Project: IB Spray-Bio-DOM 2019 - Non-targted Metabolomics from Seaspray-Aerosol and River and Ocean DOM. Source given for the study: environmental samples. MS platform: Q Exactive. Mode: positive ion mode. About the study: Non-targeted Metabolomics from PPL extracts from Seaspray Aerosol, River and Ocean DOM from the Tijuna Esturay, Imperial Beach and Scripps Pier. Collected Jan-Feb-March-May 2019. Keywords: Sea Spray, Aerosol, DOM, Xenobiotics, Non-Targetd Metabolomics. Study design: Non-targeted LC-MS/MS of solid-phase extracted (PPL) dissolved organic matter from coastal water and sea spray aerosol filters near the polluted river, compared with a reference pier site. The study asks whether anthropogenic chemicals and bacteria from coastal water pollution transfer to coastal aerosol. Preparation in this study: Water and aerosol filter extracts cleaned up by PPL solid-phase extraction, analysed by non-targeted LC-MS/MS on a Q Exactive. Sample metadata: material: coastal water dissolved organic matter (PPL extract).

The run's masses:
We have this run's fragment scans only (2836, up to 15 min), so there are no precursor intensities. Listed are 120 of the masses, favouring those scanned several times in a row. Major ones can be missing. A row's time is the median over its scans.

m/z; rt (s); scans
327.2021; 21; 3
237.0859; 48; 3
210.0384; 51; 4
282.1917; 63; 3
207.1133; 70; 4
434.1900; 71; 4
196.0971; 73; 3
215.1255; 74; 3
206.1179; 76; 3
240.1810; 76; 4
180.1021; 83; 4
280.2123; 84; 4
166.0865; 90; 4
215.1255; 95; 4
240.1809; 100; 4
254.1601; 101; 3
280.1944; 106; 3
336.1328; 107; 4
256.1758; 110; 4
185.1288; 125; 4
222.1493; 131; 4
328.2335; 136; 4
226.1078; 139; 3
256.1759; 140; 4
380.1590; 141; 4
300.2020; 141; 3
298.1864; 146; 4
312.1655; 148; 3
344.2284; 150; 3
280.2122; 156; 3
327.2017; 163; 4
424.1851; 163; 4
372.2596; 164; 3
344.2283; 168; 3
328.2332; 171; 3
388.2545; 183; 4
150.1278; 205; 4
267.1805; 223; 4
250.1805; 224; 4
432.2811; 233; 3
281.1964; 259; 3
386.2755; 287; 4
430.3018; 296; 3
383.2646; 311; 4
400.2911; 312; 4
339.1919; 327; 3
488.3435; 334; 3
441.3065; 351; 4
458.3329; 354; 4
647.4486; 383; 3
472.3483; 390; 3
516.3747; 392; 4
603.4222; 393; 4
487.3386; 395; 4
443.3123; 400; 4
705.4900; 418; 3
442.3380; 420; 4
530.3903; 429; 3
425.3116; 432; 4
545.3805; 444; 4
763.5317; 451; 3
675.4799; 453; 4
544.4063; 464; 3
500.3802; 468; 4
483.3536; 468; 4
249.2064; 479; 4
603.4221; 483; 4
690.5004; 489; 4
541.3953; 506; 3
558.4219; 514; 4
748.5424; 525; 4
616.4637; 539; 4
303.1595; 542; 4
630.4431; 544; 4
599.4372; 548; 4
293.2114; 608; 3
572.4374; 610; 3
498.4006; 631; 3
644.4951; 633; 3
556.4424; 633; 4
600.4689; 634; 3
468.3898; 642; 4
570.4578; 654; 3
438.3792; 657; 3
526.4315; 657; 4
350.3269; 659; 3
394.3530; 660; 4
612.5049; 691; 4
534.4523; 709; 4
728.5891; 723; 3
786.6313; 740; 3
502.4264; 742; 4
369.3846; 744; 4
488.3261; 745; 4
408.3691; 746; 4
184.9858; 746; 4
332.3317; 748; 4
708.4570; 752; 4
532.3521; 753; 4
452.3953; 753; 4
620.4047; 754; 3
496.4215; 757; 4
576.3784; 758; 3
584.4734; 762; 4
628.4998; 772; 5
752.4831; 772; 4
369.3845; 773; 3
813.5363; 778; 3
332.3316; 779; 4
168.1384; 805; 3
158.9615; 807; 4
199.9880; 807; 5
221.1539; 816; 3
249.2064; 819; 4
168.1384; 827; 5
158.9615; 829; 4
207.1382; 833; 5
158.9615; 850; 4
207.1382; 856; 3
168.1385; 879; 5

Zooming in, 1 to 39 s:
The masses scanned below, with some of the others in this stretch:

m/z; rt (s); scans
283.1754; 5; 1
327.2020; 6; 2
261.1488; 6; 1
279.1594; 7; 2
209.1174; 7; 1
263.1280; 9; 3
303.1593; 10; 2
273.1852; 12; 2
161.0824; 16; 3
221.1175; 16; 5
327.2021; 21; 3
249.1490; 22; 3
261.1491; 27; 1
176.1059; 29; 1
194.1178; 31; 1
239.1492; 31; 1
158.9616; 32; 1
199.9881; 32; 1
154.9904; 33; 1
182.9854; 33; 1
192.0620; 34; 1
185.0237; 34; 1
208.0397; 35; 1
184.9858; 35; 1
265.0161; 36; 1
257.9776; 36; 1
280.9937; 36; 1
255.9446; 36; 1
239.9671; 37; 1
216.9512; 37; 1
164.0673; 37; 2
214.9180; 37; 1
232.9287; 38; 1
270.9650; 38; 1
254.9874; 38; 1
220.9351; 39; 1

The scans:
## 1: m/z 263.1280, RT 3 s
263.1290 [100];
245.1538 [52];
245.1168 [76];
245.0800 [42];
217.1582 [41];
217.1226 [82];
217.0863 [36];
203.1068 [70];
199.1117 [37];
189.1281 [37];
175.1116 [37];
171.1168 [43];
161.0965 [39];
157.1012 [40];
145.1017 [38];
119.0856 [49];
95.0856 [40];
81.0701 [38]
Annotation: The ion is C15H19O4+. Estimated probability 1.00.
Fragment ions: 263.1290 C15H19O4+ precursor; 245.1168 C15H17O3+; 217.1226 C14H17O2+; 217.0863 C13H13O3+; 203.1068 C13H15O2+; 199.1117 C14H15O+; 189.1281 C13H17O+; 175.1116 C12H15O+; 171.1168 C13H15+; 161.0965 C11H13O+; 157.1012 C12H13+; 145.1017 C11H13+; 119.0856 C9H11+; 95.0856 C7H11+; 81.0701 C6H9+

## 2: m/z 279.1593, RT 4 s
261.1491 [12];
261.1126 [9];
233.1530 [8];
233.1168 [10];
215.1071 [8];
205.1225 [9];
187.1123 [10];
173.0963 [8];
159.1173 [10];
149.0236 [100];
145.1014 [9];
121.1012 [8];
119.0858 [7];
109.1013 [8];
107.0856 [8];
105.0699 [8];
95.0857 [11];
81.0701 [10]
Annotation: C16H23O4+; most likely C16H22O4 as [M+H]+. No structure assigned. Estimated probability 1.00. Likely class: Benzene and substituted derivatives.
Ranked candidates for C16H22O4 [M+H]+: Dibutyl phthalate, CCCCOC(=O)c1ccccc1C(=O)OCCCC, p=0.27; Diisobutyl phthalate, CC(C)COC(=O)c1ccccc1C(=O)OCC(C)C, p=0.07; Octyl hydrogen phthalate, CCCCCCCCOC(=O)c1ccccc1C(=O)O, p=0.06; MEHP, CCCCC(CC)COC(=O)c1ccccc1C(=O)O, p=0.05; Di-tert-butyl phthalate, CC(C)(C)OC(=O)c1ccccc1C(=O)OC(C)(C)C, p=0.04; none of these, p=0.51
Fragment ions: 261.1491 C16H21O3+; 233.1530 C15H21O2+; 233.1168 C14H17O3+; 215.1071 C14H15O2+; 205.1225 C13H17O2+; 187.1123 C13H15O+; 173.0963 C12H13O+; 159.1173 C12H15+; 149.0236 C8H5O3+; 145.1014 C11H13+; 121.1012 C9H13+; 119.0858 C9H11+; 109.1013 C8H13+; 107.0856 C8H11+; 105.0699 C8H9+; 95.0857 C7H11+; 81.0701 C6H9+

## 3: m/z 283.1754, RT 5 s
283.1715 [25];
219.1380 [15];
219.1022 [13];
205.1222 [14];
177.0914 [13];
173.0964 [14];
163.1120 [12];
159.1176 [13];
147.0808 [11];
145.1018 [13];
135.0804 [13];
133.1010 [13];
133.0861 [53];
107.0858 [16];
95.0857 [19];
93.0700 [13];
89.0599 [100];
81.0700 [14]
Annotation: Tentative composition C12H27O7+. Estimated probability 0.69.
Ranked candidates for C12H26O7 [M+H]+: Hexaethylene glycol, OCCOCCOCCOCCOCCOCCO, p=0.34; none of these, p=0.66
Fragment ions: 163.1120 C11H15O+; 147.0808 C10H11O+; 145.1018 C11H13+; 135.0804 C9H11O+; 107.0858 C8H11+; 95.0857 C7H11+; 93.0700 C7H9+; 89.0599 C4H9O2+; 81.0700 C6H9+

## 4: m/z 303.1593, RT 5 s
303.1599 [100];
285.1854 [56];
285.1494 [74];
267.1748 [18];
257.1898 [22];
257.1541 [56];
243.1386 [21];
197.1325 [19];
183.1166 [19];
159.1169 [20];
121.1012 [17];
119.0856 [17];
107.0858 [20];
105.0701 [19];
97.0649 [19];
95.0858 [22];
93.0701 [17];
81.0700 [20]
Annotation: The ion is C18H23O4+. Estimated probability 0.99.
Fragment ions: 303.1599 C18H23O4+ precursor; 285.1494 C18H21O3+; 257.1541 C17H21O2+; 243.1386 C16H19O2+; 197.1325 C15H17+; 183.1166 C14H15+; 159.1169 C12H15+; 121.1012 C9H13+; 119.0856 C9H11+; 107.0858 C8H11+; 105.0701 C8H9+; 97.0649 C6H9O+; 95.0858 C7H11+; 93.0701 C7H9+; 81.0700 C6H9+

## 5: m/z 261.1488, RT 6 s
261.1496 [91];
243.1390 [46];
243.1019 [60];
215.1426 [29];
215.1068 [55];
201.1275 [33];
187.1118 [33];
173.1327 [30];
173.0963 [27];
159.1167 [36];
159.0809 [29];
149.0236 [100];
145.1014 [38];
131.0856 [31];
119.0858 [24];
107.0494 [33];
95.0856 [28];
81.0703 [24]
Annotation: Elutes with scan 2, and the two masses fit one molecule, C16H22O4, as [M+H]+ there and [M+H-H2O]+ here. That would make the ion C16H21O3+.
Fragment ions: 261.1496 C16H21O3+ precursor; 243.1390 C16H19O2+; 215.1426 C15H19O+; 215.1068 C14H15O2+; 201.1275 C14H17O+; 187.1118 C13H15O+; 173.1327 C13H17+; 173.0963 C12H13O+; 159.1167 C12H15+; 159.0809 C11H11O+; 149.0236 C8H5O3+; 145.1014 C11H13+; 131.0856 C10H11+; 119.0858 C9H11+; 107.0494 C7H7O+; 95.0856 C7H11+; 81.0703 C6H9+

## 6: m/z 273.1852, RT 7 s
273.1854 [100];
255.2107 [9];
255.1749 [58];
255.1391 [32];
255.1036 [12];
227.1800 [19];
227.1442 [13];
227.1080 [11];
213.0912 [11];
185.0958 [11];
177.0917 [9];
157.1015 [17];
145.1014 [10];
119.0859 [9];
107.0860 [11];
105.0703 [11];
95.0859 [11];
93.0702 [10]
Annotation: The ion is C18H25O2+. Estimated probability 1.00.
Fragment ions: 273.1854 C18H25O2+ precursor; 255.1749 C18H23O+; 227.1800 C17H23+; 227.1442 C16H19O+; 185.0958 C13H13O+; 177.0917 C11H13O2+; 157.1015 C12H13+; 145.1014 C11H13+; 119.0859 C9H11+; 107.0860 C8H11+; 105.0703 C8H9+; 95.0859 C7H11+; 93.0702 C7H9+

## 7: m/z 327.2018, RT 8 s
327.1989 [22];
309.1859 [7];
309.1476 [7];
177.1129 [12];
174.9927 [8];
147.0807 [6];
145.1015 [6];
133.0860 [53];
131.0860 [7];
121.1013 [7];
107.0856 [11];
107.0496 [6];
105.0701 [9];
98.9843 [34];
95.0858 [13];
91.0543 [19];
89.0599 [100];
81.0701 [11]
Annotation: [M+H]+ of C14H30O8; best candidate, uncertain: heptaethylene glycol, OCCOCCOCCOCCOCCOCCOCCO. Estimated probability 0.64. Likely class: Organooxygen compounds.
Ranked candidates for C14H30O8 [M+H]+: heptaethylene glycol, OCCOCCOCCOCCOCCOCCOCCO, p=0.64; none of these, p=0.36
Fragment ions: 327.1989 C14H31O8+ precursor; 177.1129 C8H17O4+; 147.0807 C10H11O+; 145.1015 C11H13+; 131.0860 C10H11+; 121.1013 C9H13+; 107.0856 C8H11+; 107.0496 C7H7O+; 105.0701 C8H9+; 95.0858 C7H11+; 91.0543 C7H7+; 89.0599 C4H9O2+; 81.0701 C6H9+

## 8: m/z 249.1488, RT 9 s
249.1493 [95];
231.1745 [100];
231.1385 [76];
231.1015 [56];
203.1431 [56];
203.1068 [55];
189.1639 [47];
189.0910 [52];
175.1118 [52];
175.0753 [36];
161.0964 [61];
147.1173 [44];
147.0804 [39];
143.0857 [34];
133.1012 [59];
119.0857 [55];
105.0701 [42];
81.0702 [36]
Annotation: C15H21O3+; most likely C15H20O3 as [M+H]+. No structure assigned. Estimated probability 0.93. Likely class: Prenol lipids.
Fragment ions: 249.1493 C15H21O3+ precursor; 231.1385 C15H19O2+; 203.1431 C14H19O+; 203.1068 C13H15O2+; 189.0910 C12H13O2+; 175.1118 C12H15O+; 175.0753 C11H11O2+; 161.0964 C11H13O+; 147.1173 C11H15+; 147.0804 C10H11O+; 143.0857 C11H11+; 119.0857 C9H11+; 105.0701 C8H9+; 81.0702 C6H9+

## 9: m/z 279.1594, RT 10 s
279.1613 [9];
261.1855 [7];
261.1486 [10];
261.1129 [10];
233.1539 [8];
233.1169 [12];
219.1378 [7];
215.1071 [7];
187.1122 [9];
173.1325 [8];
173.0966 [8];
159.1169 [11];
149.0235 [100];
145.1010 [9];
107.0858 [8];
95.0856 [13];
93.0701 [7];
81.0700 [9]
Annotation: C16H23O4+; most likely C16H22O4 as [M+H]+. No structure assigned. Estimated probability 1.00.
Ranked candidates for C16H22O4 [M+H]+: Dibutyl phthalate, CCCCOC(=O)c1ccccc1C(=O)OCCCC, p=0.16; Diisobutyl phthalate, CC(C)COC(=O)c1ccccc1C(=O)OCC(C)C, p=0.04; none of these, p=0.80
Fragment ions: 279.1613 C16H23O4+ precursor; 261.1486 C16H21O3+; 233.1539 C15H21O2+; 233.1169 C14H17O3+; 219.1378 C14H19O2+; 215.1071 C14H15O2+; 187.1122 C13H15O+; 173.1325 C13H17+; 173.0966 C12H13O+; 159.1169 C12H15+; 149.0235 C8H5O3+; 145.1010 C11H13+; 107.0858 C8H11+; 95.0856 C7H11+; 93.0701 C7H9+; 81.0700 C6H9+

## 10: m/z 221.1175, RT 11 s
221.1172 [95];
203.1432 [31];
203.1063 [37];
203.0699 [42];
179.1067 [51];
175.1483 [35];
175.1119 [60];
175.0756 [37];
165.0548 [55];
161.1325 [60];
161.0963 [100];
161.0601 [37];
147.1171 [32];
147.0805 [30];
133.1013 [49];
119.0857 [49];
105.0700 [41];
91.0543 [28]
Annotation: C13H17O3+; most likely C13H16O3 as [M+H]+. No structure assigned. Estimated probability 0.80.
Fragment ions: 221.1172 C13H17O3+ precursor; 203.1063 C13H15O2+; 179.1067 C11H15O2+; 175.1119 C12H15O+; 175.0756 C11H11O2+; 165.0548 C9H9O3+; 161.0963 C11H13O+; 161.0601 C10H9O2+; 147.1171 C11H15+; 147.0805 C10H11O+; 119.0857 C9H11+; 105.0700 C8H9+; 91.0543 C7H7+

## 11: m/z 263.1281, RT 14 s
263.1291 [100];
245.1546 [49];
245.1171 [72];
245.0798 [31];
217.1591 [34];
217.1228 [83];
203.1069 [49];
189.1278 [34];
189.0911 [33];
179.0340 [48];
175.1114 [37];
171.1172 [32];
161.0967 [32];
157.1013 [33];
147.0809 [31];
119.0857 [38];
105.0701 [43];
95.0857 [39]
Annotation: The ion is C15H19O4+. Estimated probability 1.00.
Fragment ions: 263.1291 C15H19O4+ precursor; 245.1171 C15H17O3+; 217.1228 C14H17O2+; 203.1069 C13H15O2+; 189.1278 C13H17O+; 189.0911 C12H13O2+; 179.0340 C9H7O4+; 175.1114 C12H15O+; 171.1172 C13H15+; 161.0967 C11H13O+; 157.1013 C12H13+; 147.0809 C10H11O+; 119.0857 C9H11+; 105.0701 C8H9+; 95.0857 C7H11+

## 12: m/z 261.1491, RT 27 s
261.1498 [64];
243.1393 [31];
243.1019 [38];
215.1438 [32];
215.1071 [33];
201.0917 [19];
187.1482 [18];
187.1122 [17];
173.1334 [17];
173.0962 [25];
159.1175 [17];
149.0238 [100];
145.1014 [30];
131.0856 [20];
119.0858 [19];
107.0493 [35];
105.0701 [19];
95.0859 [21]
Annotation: The ion is C16H21O3+. Estimated probability 1.00.
Fragment ions: 261.1498 C16H21O3+ precursor; 215.1438 C15H19O+; 215.1071 C14H15O2+; 201.0917 C13H13O2+; 187.1482 C14H19+; 187.1122 C13H15O+; 173.1334 C13H17+; 173.0962 C12H13O+; 159.1175 C12H15+; 149.0238 C8H5O3+; 145.1014 C11H13+; 131.0856 C10H11+; 119.0858 C9H11+; 107.0493 C7H7O+; 105.0701 C8H9+; 95.0859 C7H11+

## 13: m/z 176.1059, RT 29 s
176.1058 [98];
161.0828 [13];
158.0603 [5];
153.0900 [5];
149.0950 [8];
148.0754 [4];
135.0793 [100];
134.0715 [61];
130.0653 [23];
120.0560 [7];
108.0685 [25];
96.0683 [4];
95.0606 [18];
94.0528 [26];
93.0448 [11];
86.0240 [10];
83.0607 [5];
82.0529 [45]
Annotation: By mass alone: 161.0828 C8H9N4+, 134.0715 C7H8N3+, 130.0653 C9H8N+, 120.0560 C6H6N3+. Possible markers: 130.0653 (indole methylene).

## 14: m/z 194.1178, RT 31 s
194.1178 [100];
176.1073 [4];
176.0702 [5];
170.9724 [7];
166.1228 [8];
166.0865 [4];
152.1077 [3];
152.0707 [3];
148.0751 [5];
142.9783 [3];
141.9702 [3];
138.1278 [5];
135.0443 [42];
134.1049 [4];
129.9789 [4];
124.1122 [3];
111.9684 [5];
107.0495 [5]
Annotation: C11H16NO2+; most likely C11H15NO2 as [M+H]+. No structure assigned. Estimated probability 0.80.
Fragment ions: 194.1178 C11H16NO2+ precursor; 176.1073 C11H14NO+; 166.1228 C10H16NO+; 166.0865 C9H12NO2+; 152.1077 C9H14NO+; 152.0707 C8H10NO2+; 148.0751 C9H10NO+; 138.1278 C9H16N+; 135.0443 C8H7O2+; 124.1122 C8H14N+; 107.0495 C7H7O+

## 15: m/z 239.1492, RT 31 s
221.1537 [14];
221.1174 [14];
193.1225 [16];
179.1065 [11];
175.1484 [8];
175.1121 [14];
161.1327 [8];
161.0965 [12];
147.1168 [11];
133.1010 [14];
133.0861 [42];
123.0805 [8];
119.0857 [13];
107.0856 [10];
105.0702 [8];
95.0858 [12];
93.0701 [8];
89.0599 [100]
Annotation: C10H23O6+; most likely C10H22O6 as [M+H]+. No structure assigned. Estimated probability 0.77.
Ranked candidates for C10H22O6 [M+H]+: pentaethylene glycol, OCCOCCOCCOCCOCCO, p=0.41; none of these, p=0.59
Fragment ions: 123.0805 C8H11O+; 119.0857 C9H11+; 107.0856 C8H11+; 105.0702 C8H9+; 95.0858 C7H11+; 93.0701 C7H9+; 89.0599 C4H9O2+

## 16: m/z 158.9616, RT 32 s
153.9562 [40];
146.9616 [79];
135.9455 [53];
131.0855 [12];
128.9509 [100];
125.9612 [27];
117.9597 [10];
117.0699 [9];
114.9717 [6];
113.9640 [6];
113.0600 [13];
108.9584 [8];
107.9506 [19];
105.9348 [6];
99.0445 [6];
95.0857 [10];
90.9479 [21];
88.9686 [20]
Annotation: Likely salt cluster ion. Estimated probability 0.80.

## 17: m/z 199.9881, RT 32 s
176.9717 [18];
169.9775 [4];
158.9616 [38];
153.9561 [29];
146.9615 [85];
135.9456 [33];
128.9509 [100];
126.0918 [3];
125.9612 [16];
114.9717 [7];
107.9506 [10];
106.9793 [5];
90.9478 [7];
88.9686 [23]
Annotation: Likely inorganic or metal-containing ion. Estimated probability 0.80.

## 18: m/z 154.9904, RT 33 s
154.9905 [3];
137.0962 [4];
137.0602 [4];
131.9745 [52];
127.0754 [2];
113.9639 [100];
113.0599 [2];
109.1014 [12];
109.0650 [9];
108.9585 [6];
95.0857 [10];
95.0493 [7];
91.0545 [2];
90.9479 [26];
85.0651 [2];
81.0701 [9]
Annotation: Probably not a sample metabolite as such: iron adduct ion, FeC4H7N2O+. Estimated probability 0.92.

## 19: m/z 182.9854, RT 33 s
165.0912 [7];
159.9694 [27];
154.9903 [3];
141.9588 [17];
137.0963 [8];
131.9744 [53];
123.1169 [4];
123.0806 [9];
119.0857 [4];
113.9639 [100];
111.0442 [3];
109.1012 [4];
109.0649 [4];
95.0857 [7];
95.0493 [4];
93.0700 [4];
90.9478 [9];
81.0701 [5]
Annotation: Probably not a sample metabolite as such: iron adduct ion, FeC5H7N2O2+. This scan alone may not settle the call. Estimated probability 0.92.

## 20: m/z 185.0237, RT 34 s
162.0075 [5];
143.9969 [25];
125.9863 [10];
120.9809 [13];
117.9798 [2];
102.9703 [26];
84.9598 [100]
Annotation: Probably not a sample metabolite as such: calcium adduct ion, CaC5H9N2O3+. Estimated probability 0.93.

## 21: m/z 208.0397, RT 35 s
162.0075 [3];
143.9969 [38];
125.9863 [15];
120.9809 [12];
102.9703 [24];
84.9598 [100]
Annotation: Probably not a sample metabolite as such: calcium adduct ion, CaC7H10N3O2+. Estimated probability 0.80.

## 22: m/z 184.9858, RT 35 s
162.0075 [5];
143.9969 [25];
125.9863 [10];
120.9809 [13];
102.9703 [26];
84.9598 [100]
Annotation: Likely inorganic or metal-containing ion. Estimated probability 0.80.

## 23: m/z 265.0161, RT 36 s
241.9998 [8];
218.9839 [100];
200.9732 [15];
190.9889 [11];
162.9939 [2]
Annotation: Likely metal adduct ion. Estimated probability 0.66.

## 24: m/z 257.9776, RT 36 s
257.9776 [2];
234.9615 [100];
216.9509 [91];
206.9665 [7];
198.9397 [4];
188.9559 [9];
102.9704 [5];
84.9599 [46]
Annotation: Likely inorganic or metal-containing ion. Estimated probability 0.80.

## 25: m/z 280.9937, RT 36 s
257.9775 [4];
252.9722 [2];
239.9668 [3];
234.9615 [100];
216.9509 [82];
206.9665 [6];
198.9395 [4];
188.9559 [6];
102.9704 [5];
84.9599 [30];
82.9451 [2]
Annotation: Likely inorganic or metal-containing ion. Estimated probability 0.80.

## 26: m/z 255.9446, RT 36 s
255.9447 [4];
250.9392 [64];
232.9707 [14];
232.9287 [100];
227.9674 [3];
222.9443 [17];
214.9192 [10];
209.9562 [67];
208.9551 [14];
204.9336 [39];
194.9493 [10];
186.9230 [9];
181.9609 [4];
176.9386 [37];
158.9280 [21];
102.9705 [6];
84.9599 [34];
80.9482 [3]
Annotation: Likely inorganic or metal-containing ion. Estimated probability 0.80.

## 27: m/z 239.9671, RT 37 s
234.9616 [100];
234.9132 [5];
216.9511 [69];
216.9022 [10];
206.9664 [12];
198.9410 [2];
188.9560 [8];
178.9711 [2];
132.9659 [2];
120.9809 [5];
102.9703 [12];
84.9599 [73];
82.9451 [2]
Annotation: Likely inorganic or metal-containing ion. Estimated probability 0.80.

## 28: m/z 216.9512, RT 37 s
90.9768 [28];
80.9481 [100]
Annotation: Likely inorganic or metal-containing ion. Estimated probability 0.80.

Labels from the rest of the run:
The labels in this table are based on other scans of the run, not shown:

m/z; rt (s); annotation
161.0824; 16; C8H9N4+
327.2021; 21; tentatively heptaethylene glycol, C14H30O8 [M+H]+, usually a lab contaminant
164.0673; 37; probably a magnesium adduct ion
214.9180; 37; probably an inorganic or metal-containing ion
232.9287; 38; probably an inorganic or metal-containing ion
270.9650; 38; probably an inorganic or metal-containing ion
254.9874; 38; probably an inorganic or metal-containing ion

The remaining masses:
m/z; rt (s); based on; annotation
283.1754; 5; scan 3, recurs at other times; tentatively C12H27O7+ (perhaps background, or a peak's tail)
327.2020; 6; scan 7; tentatively heptaethylene glycol, C14H30O8 [M+H]+, usually a lab contaminant
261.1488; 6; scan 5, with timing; probably [M+H-H2O]+ of the molecule that gives 279.1594 (C16H22O4)
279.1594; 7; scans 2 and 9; probably C16H22O4 [M+H]+
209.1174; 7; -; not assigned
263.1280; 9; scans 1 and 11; C15H19O4+
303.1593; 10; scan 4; C18H23O4+
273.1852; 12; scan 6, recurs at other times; C18H25O2+ (perhaps background, or a peak's tail)
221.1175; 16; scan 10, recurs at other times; probably C13H16O3 [M+H]+ (perhaps background, or a peak's tail)
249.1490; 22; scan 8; probably C15H20O3 [M+H]+
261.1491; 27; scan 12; C16H21O3+
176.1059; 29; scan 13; not assigned
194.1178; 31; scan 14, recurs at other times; probably C11H15NO2 [M+H]+ (perhaps background, or a peak's tail)
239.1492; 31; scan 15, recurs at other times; probably C10H22O6 [M+H]+ (perhaps background, or a peak's tail)
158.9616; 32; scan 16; probably a salt cluster ion
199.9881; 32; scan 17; probably an inorganic or metal-containing ion
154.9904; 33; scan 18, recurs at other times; probably an iron adduct ion (perhaps background, or a peak's tail)
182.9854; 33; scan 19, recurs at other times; probably an iron adduct ion (perhaps background, or a peak's tail)
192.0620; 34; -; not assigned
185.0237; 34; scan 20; probably a calcium adduct ion
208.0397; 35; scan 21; probably a calcium adduct ion
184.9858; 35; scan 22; probably an inorganic or metal-containing ion
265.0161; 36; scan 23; probably a metal adduct ion
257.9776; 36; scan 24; probably an inorganic or metal-containing ion
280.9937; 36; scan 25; probably an inorganic or metal-containing ion
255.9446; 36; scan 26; probably an inorganic or metal-containing ion
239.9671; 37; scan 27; probably an inorganic or metal-containing ion
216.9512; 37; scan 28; probably an inorganic or metal-containing ion
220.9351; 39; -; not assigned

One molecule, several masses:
- At 7 s, 2 masses probably come from one molecule, C16H22O4: 279.1594 [M+H]+ and 261.1488 [M+H-H2O]+.